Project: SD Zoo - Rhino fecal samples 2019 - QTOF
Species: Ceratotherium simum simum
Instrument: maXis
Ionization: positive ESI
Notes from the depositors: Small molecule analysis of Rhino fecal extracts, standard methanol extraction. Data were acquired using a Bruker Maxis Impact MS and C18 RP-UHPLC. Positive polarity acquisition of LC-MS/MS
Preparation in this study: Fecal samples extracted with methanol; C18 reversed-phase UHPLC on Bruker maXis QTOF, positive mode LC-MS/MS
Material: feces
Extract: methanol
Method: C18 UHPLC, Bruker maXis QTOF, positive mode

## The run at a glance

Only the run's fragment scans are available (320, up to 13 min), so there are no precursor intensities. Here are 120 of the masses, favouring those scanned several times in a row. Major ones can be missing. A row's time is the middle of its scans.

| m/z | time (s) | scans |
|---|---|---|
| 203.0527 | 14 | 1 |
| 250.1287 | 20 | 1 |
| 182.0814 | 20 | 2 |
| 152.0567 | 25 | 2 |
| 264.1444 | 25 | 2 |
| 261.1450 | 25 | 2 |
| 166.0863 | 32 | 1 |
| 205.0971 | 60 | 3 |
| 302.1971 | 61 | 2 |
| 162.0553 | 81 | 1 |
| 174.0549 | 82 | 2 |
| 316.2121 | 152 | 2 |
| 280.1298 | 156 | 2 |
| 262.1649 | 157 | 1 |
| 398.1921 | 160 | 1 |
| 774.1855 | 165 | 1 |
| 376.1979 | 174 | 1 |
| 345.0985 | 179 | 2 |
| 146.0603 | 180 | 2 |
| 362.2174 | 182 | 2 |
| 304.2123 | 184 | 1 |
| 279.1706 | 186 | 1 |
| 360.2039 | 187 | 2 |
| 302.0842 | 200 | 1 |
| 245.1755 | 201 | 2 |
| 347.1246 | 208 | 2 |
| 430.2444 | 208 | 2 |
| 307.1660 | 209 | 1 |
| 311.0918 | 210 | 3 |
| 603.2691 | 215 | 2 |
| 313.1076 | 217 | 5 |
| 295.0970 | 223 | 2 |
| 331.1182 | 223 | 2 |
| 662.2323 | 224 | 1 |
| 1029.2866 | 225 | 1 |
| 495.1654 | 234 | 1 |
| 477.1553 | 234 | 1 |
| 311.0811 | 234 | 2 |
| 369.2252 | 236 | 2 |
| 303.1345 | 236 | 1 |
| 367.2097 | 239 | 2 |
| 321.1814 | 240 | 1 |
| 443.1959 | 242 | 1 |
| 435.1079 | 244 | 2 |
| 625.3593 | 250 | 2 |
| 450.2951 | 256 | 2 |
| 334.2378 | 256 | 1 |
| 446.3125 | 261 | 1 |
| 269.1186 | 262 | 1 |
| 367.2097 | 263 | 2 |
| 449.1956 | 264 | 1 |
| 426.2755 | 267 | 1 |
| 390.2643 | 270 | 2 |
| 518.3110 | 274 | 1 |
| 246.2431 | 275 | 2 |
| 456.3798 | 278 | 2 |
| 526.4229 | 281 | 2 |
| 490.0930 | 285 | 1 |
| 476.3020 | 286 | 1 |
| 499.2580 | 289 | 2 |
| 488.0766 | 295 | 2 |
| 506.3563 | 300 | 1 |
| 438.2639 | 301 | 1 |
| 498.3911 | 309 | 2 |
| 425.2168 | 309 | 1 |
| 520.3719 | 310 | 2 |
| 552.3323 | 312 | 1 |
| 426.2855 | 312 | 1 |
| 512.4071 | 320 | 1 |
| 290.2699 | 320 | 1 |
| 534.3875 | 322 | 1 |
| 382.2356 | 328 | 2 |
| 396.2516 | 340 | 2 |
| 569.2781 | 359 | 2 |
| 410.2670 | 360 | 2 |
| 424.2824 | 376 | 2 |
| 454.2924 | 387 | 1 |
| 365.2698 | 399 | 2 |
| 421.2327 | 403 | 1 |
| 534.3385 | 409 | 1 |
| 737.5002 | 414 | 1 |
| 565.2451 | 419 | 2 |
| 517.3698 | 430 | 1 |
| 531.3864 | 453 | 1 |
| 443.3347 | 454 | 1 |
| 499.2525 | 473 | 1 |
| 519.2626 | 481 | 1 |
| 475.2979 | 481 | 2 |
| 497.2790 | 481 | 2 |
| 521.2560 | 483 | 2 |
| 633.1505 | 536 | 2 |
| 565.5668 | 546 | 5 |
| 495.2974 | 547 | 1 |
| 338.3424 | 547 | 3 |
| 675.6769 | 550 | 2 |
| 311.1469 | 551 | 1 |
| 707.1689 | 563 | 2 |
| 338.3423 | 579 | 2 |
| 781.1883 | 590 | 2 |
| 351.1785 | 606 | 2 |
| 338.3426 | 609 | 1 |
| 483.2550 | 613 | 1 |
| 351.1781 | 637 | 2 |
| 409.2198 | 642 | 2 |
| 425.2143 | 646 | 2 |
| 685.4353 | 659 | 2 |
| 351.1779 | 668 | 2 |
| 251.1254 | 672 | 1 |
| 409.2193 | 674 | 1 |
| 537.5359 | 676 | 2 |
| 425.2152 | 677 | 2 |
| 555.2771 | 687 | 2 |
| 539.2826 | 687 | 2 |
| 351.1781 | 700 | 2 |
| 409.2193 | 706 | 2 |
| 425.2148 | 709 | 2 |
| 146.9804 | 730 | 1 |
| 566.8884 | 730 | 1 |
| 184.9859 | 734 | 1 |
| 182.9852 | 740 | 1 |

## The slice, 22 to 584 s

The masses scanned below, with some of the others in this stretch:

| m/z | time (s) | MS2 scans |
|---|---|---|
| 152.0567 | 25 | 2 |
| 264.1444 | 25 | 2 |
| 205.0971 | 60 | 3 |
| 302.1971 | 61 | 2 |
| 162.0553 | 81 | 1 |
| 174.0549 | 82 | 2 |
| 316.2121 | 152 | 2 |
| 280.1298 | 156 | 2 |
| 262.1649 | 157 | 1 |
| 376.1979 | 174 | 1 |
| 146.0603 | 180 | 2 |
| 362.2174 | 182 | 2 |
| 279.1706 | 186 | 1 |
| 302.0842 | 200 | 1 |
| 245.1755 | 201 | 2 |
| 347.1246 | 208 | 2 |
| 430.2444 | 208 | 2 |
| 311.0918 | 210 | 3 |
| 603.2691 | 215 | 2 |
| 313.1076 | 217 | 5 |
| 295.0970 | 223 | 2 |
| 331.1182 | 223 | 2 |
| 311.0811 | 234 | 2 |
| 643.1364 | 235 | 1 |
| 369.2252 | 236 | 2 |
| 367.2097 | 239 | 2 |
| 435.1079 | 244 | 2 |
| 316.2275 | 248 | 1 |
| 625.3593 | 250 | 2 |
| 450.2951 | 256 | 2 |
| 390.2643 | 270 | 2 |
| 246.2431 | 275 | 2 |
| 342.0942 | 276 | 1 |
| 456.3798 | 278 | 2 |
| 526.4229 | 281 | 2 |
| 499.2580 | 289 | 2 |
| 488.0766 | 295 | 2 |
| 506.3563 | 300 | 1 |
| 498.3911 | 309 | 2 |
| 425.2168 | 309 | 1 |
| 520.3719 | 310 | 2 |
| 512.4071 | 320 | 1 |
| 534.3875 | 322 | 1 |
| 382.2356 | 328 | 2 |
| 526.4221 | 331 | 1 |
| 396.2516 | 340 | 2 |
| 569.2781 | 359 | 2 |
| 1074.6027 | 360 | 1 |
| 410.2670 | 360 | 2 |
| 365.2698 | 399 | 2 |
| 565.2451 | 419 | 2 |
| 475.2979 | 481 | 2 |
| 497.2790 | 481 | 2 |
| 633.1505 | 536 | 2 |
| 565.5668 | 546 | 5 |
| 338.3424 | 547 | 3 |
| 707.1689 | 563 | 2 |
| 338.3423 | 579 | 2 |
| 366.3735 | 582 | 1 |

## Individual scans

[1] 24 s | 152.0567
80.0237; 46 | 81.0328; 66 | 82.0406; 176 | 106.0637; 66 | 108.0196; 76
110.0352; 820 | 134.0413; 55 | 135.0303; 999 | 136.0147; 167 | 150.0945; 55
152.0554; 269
Composition C5H6N5O+; not identified further. Class: Imidazopyrimidines.
Peak formulas, by exact mass:
152.0554 precursor
135.0303 C5H3N4O+ loss of NH3
110.0352 C4H4N3O+ loss of CH2N2
108.0196 C4H2N3O+ loss of CH4N2
82.0406 C3H4N3+ loss of C2H2N2O
80.0237 C3H2N3+ loss of C2H4N2O

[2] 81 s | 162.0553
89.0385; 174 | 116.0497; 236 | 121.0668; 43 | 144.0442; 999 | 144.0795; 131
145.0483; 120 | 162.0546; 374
Ion C9H8NO2+, likely [M+H]+ of C9H7NO2; structure open.
Chance of each structure for C9H7NO2 [M+H]+:
2,4-Quinolinediol, Oc1cc(O)c2ccccc2n1, p=0.19
2,8-Quinolinediol, O=c1ccc2cccc(O)c2[nH]1, p=0.06
quinoline-2,6-diol, Oc1ccc2nc(O)ccc2c1, p=0.04
7-hydroxy-1H-quinolin-2-one, O=c1ccc2ccc(O)cc2[nH]1, p=0.04
something else, p=0.67
Peak formulas, by exact mass:
162.0546 precursor
144.0442 C9H6NO+ loss of H2O
116.0497 C8H6N+ loss of CH2O2
89.0385 C7H5+ loss of C2H3NO2

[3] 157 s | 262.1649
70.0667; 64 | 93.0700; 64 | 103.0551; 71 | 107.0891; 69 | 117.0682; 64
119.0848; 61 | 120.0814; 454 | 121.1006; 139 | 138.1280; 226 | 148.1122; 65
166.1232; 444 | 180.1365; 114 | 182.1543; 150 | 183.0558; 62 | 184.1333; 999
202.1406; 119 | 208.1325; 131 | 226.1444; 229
Ion C12H24NO5+, likely [M+H]+ of C12H23NO5; structure open.
Peak formulas, by exact mass:
226.1444 C12H20NO3+ loss of 2 H2O
208.1325 C12H18NO2+ loss of 3 H2O
184.1333 C10H18NO2+ loss of C2H6O3
182.1543 C11H20NO+ loss of CH4O4
166.1232 C10H16NO+
148.1122 C10H14N+
138.1280 C9H16N+
121.1006 C9H13+
120.0814 C8H10N+
119.0848 C9H11+
103.0551 C8H7+
93.0700 C7H9+

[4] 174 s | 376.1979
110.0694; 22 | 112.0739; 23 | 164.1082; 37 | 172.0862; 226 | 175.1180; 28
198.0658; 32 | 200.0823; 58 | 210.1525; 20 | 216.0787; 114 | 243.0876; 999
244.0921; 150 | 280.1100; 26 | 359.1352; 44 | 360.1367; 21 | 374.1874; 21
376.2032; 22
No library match. No confident formula.

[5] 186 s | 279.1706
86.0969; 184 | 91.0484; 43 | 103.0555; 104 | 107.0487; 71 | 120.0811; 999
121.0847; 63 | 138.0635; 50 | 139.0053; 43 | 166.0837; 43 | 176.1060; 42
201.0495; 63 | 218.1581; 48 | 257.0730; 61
Tentatively 2-[[(2S)-2-amino-3-phenylpropanoyl]amino]hexanoic acid, CCCCC(NC(=O)C(N)Cc1ccccc1)C(=O)O or a related isomer (C15H22N2O3, [M+H]+). Class: Carboxylic acids and derivatives. This scan alone may not settle the call.
Peak formulas, by exact mass:
176.1060 C11H14NO+
120.0811 C8H10N+
107.0487 C7H7O+
86.0969 C5H12N+

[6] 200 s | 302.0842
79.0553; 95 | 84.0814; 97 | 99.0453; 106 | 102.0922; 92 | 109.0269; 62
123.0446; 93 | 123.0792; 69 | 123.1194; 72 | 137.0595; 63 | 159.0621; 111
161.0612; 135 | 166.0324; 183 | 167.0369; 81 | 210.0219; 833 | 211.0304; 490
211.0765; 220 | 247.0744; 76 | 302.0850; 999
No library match. No confident formula. Fragments with one fitting formula: 123.0446 C7H7O2+, 102.0922 C5H12NO+, 84.0814 C5H10N+, 79.0553 C6H7+.

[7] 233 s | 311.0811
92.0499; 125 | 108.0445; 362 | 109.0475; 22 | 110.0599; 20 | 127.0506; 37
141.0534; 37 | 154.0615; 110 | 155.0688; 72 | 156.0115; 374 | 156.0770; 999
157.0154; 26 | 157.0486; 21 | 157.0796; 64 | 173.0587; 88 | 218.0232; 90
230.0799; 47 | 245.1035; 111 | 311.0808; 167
Likely Sulfadimethoxine, COc1cc(NS(=O)(=O)c2ccc(N)cc2)nc(OC)n1 (C12H14N4O4S, [M+H]+). Class: Benzene and substituted derivatives.
Chance of each structure for C12H14N4O4S [M+H]+:
Sulfadimethoxine, COc1cc(NS(=O)(=O)c2ccc(N)cc2)nc(OC)n1, p=0.79
sulphamoprine, COc1cc(OC)nc(NS(=O)(=O)c2ccc(N)cc2)n1, p=0.09
Sulfadoxine, COc1ncnc(NS(=O)(=O)c2ccc(N)cc2)c1OC, p=0.05
something else, p=0.07
Peak formulas, by exact mass:
311.0808 precursor
245.1035 C12H13N4O2+ loss of H2O2S
218.0232 C6H8N3O4S+ (piece *S(=O)(=O)Nc1cc(OC)nc(OC)n1)
156.0770 C6H10N3O2+ (piece *Nc1cc(OC)nc(OC)n1)
156.0115 C6H6NO2S+ (piece *S(=O)(=O)c1ccc(N)cc1)
154.0615 C6H8N3O2+ (piece *Nc1cc(OC)nc(OC)n1)
108.0445 C6H6NO+
92.0499 C6H6N+ (piece *c1ccc(N)cc1)

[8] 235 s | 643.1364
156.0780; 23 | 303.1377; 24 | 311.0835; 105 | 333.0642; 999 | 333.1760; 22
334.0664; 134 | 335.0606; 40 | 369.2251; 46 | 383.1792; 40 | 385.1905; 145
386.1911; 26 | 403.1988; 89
Appears at about the same time as scan 7, and the two masses fit one molecule, C12H14N4O4S, as [M+H]+ there and [2M+Na]+ here. So this ion is probably C24H28N8NaO8S2+.

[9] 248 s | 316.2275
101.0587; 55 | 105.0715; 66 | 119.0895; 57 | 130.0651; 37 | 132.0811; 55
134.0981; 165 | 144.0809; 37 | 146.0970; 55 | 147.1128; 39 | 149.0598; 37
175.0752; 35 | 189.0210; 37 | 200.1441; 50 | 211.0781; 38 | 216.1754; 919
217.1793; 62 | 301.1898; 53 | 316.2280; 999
Composition C20H30NO2+; not identified further.
Peak formulas, by exact mass:
316.2280 precursor
216.1754 C15H22N+
200.1441 C14H18N+
149.0598 C9H9O2+
146.0970 C10H12N+
144.0809 C10H10N+
132.0811 C9H10N+
130.0651 C9H8N+

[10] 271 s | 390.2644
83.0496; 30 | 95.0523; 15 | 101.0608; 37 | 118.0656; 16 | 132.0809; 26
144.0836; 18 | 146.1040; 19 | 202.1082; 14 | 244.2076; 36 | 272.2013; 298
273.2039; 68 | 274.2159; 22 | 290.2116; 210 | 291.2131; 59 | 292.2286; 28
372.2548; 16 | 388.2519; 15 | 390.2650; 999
Ion C23H36NO4+, likely [M+H]+ of C23H35NO4; structure open.
Peak formulas, by exact mass:
390.2650 precursor
372.2548 C23H34NO3+ loss of H2O
292.2286 C18H30NO2+ loss of C5H6O2
290.2116 C18H28NO2+
274.2159 C18H28NO+
272.2013 C18H26NO+
244.2076 C17H26N+
202.1082 C9H16NO4+
132.0809 C9H10N+
118.0656 C8H8N+
101.0608 C5H9O2+
83.0496 C5H7O+

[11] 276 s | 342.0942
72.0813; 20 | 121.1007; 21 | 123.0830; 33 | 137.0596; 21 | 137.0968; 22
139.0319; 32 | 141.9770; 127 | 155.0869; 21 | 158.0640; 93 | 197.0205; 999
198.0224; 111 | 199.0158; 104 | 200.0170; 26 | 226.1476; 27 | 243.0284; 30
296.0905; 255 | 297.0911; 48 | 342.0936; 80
Ion C14H20N3O3S2+, likely [M+H]+ of C14H19N3O3S2; structure open.
Chance of each structure for C14H19N3O3S2 [M+H]+:
CCc1nc(C2=NC(C(=O)NC(C(=O)O)C(C)C)CS2)cs1 (in silico), p=0.11
something else, p=0.89
Peak formulas, by exact mass:
342.0936 precursor
296.0905 C13H18N3OS2+ loss of CH2O2
197.0205 C8H9N2S2+
158.0640 C7H12NOS+

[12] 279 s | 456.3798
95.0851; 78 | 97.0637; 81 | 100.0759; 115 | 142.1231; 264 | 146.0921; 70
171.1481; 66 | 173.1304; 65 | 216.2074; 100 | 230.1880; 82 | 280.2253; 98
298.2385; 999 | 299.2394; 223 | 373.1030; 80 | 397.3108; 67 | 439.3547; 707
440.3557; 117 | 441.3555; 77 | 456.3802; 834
Ion C25H50N3O4+, likely [M+H]+ of C25H49N3O4; structure open. Class: Fatty Acyls.
Peak formulas, by exact mass:
456.3802 precursor
439.3547 C25H47N2O4+ loss of NH3
298.2385 C17H32NO3+
216.2074 C11H26N3O+
146.0921 C5H12N3O2+
142.1231 C8H16NO+
100.0759 C5H10NO+
95.0851 C7H11+

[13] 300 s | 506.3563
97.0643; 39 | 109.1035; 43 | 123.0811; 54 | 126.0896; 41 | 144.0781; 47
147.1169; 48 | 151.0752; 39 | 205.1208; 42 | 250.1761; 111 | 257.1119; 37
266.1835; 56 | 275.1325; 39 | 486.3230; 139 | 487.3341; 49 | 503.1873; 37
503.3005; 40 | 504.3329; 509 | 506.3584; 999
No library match. No confident formula. Fragments with one fitting formula: 147.1169 C11H15+, 123.0811 C8H11O+.

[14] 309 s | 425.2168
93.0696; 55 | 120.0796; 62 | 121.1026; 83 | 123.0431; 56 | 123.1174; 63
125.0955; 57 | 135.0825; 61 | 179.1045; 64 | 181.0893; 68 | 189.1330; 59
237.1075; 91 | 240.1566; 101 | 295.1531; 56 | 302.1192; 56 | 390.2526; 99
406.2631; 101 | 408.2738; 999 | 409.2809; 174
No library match. No confident formula. Fragments with one fitting formula: 123.1174 C9H15+, 93.0696 C7H9+.

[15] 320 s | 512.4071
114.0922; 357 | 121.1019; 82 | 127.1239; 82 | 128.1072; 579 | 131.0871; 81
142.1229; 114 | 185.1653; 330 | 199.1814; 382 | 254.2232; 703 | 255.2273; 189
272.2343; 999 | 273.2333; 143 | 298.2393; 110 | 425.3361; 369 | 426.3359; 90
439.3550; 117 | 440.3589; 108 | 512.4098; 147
Ion C28H54N3O5+, likely [M+H]+ of C28H53N3O5; structure open. Class: Fatty Acyls.
Peak formulas, by exact mass:
512.4098 precursor
439.3550 C25H47N2O4+ loss of C3H7NO
425.3361 C24H45N2O4+ loss of C4H9NO
298.2393 C17H32NO3+
273.2333 C18H29N2+
272.2343 C14H30N3O2+
254.2232 C14H28N3O+
199.1814 C11H23N2O+
185.1653 C10H21N2O+
142.1229 C8H16NO+
128.1072 C7H14NO+
127.1239 C7H15N2+
121.1019 C9H13+
114.0922 C6H12NO+

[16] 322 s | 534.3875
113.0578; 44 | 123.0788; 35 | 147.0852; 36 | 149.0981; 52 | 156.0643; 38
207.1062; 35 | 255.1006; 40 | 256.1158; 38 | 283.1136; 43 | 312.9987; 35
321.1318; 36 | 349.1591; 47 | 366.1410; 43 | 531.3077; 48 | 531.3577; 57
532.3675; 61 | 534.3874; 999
Comes out with scan 15, and the two masses fit one molecule, C28H53N3O5, as [M+H]+ there and [M+Na]+ here. The ion is then C28H53N3NaO5+.

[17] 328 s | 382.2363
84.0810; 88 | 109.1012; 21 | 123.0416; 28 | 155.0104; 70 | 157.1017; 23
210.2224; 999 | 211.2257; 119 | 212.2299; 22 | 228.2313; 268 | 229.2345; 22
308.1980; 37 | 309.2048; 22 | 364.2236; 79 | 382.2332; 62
Level 3: related to LPE O-16:1, with -C4H8 (-56.0626 Da). Likely C17H36NO6P, observed as [M+H]+. Probably C4H8 fewer (shorter chain); the site is not known. The scaffold is a hypothesis.
Peak formulas, by exact mass:
382.2332 precursor
364.2236 C17H35NO5P+ loss of H2O
308.1980 C14H31NO4P+ loss of C3H6O2
228.2313 C14H30NO+
210.2224 C14H28N+
155.0104 C3H8O5P+
84.0810 C5H10N+

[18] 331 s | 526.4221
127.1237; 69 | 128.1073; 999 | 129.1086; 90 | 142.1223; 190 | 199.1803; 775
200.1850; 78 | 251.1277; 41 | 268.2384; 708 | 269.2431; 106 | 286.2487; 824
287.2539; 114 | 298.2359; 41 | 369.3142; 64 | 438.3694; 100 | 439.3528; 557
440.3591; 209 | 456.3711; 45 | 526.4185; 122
Ion C29H56N3O5+, likely [M+H]+ of C29H55N3O5; structure open. Class: Fatty Acyls.
Peak formulas, by exact mass:
526.4185 precursor
439.3528 C25H47N2O4+ loss of C4H9NO
438.3694 C25H48N3O3+ loss of C4H8O2
369.3142 C26H41O+
286.2487 C15H32N3O2+
268.2384 C15H30N3O+
251.1277 C14H19O4+
199.1803 C11H23N2O+
142.1223 C8H16NO+
128.1073 C7H14NO+
127.1237 C7H15N2+

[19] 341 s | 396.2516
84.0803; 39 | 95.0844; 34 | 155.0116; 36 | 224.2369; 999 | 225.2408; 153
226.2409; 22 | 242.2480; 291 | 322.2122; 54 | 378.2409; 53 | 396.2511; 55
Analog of LPE O-16:1; mass difference -42.0470, -C3H6. So [M+H]+ of C18H38NO6P. Suggests C3H6 fewer (shorter chain). Treat the relationship as a lead only.
Peak formulas, by exact mass:
396.2511 precursor
378.2409 C18H37NO5P+ loss of H2O
242.2480 C15H32NO+
224.2369 C15H30N+
155.0116 C3H8O5P+
84.0803 C5H10N+

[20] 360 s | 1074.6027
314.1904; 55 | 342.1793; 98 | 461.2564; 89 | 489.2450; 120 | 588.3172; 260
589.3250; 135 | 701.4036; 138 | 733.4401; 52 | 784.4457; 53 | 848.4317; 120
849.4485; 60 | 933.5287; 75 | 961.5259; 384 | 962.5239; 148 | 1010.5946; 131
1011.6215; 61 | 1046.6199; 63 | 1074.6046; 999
Ion C56H84N9O10S+, likely [M+H]+ of C56H83N9O10S; structure open. Class: Carboxylic acids and derivatives.
Chance of each structure for C56H83N9O10S [M+H]+:
CCC(C)C1N=C(O)C(CC(C)C)N=C(O)C(CC[S+](C)[O-])N=C(O)C(C(C)CC)N=C(O)C(C(C)C)N=C(O)C(Cc2ccccc2)N=C(O)C(Cc2ccccc2)N=C(O)C2CCCN2C(=O)C2CCCN2C1=O, p=0.49
Cyclolinopeptide C, CCC(C)C1NC(=O)C(CC[S+](C)[O-])NC(=O)C(C(C)CC)NC(=O)C(C(C)C)NC(=O)C(Cc2ccccc2)NC(=O)C(Cc2ccccc2)NC(=O)C2CCCN2C(=O)C2CCCN2C(=O)C(C(C)CC)NC1=O, p=0.18
something else, p=0.33
Peak formulas, by exact mass:
1074.6046 precursor
1011.6215 C55H81N9O9+•

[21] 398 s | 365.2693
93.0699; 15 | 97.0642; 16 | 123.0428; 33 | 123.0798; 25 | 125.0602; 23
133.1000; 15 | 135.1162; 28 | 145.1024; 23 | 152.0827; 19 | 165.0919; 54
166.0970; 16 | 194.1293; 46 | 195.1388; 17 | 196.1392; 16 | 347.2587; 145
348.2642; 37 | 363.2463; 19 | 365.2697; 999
Composition C22H37O4+; not identified further.
Peak formulas, by exact mass:
365.2697 precursor
347.2587 C22H35O3+ loss of H2O
195.1388 C12H19O2+
194.1293 C12H18O2+•
165.0919 C10H13O2+
152.0827 C9H12O2+•
135.1162 C10H15+
125.0602 C7H9O2+
123.0798 C8H11O+
97.0642 C6H9O+
93.0699 C7H9+

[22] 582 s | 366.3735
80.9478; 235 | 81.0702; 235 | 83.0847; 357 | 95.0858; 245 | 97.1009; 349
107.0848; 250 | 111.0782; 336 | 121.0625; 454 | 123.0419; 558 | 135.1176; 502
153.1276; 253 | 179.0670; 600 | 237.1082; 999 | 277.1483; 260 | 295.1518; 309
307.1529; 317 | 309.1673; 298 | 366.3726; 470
Best ion formula, uncertain: C24H48NO+. This scan alone may not settle the call. Some main peaks are unassigned, so the spectrum may be mixed.

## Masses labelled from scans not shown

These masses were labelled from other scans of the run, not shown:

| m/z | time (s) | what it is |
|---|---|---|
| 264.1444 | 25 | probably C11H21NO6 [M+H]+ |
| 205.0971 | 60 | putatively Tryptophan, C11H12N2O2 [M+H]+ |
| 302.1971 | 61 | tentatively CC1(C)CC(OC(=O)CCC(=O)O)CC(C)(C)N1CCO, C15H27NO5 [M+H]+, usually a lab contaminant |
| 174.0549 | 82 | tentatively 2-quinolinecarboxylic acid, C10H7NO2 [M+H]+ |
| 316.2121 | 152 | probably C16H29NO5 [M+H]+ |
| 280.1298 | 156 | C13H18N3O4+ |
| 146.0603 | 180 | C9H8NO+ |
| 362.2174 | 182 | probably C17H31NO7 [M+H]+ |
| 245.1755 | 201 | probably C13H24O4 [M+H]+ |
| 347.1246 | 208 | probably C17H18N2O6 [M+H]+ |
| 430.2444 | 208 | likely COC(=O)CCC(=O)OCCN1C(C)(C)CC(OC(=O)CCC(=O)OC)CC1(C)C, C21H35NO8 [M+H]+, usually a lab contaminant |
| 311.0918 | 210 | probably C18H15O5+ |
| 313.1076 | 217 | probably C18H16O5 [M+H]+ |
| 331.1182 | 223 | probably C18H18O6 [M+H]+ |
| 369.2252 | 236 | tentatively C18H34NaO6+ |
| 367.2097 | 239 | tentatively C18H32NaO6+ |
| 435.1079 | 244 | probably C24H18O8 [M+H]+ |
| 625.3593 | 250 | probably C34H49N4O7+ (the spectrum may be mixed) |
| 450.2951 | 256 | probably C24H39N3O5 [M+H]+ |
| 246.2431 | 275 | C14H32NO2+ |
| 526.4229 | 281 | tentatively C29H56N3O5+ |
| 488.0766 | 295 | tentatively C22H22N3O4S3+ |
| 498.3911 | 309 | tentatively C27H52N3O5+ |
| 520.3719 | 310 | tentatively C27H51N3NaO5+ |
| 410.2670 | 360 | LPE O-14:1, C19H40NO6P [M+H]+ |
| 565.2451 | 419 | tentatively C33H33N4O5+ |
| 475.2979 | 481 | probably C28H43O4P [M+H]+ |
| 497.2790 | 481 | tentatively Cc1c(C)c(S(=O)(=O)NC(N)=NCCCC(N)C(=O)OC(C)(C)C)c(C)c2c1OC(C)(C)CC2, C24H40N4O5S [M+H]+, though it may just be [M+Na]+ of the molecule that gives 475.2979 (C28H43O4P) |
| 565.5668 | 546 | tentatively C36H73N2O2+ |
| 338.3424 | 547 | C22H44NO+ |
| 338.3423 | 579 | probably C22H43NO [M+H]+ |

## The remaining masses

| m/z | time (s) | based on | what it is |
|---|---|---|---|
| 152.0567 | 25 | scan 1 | C5H6N5O+ |
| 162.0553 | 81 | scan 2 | probably C9H7NO2 [M+H]+ |
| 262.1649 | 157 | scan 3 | probably C12H23NO5 [M+H]+ |
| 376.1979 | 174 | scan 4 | unknown |
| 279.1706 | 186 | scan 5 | tentatively 2-[[(2S)-2-amino-3-phenylpropanoyl]amino]hexanoic acid or an isomer, C15H22N2O3 [M+H]+ |
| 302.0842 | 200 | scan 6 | unknown |
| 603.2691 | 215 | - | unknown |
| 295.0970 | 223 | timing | probably [M+H-2H2O]+ of the molecule that gives 331.1182 (C18H18O6) |
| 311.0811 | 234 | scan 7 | likely Sulfadimethoxine, C12H14N4O4S [M+H]+, often an added standard |
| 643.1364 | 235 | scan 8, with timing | probably [2M+Na]+ of the molecule that gives 311.0811 (likely Sulfadimethoxine), often an added standard |
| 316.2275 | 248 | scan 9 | C20H30NO2+ |
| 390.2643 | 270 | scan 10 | probably C23H35NO4 [M+H]+ |
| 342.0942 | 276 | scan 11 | probably C14H19N3O3S2 [M+H]+ |
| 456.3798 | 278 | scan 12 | probably C25H49N3O4 [M+H]+ |
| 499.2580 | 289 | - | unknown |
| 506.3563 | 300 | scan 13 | unknown |
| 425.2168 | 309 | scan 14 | unknown |
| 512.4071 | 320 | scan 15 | probably C28H53N3O5 [M+H]+ |
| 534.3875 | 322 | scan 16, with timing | probably [M+Na]+ of the molecule that gives 512.4071 (C28H53N3O5) |
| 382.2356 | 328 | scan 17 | probably C17H36NO6P [M+H]+ |
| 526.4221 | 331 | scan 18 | probably C29H55N3O5 [M+H]+ |
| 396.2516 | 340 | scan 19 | probably C18H38NO6P [M+H]+ |
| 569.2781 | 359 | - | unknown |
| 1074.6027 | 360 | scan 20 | probably C56H83N9O10S [M+H]+ |
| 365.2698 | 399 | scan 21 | C22H37O4+ |
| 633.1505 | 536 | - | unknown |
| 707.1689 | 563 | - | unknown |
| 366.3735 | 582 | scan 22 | tentatively C24H48NO+ (the spectrum may be mixed) |

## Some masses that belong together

- At 223 s, 2 masses probably come from one molecule, C18H18O6: 331.1182 [M+H]+ and 295.0970 [M+H-2H2O]+.
- At 234 s, 2 masses probably come from one molecule, likely Sulfadimethoxine (C12H14N4O4S), often an added standard: 311.0811 [M+H]+ and 643.1364 [2M+Na]+.
- At 320 s, 2 masses probably come from one molecule, C28H53N3O5: 512.4071 [M+H]+ and 534.3875 [M+Na]+.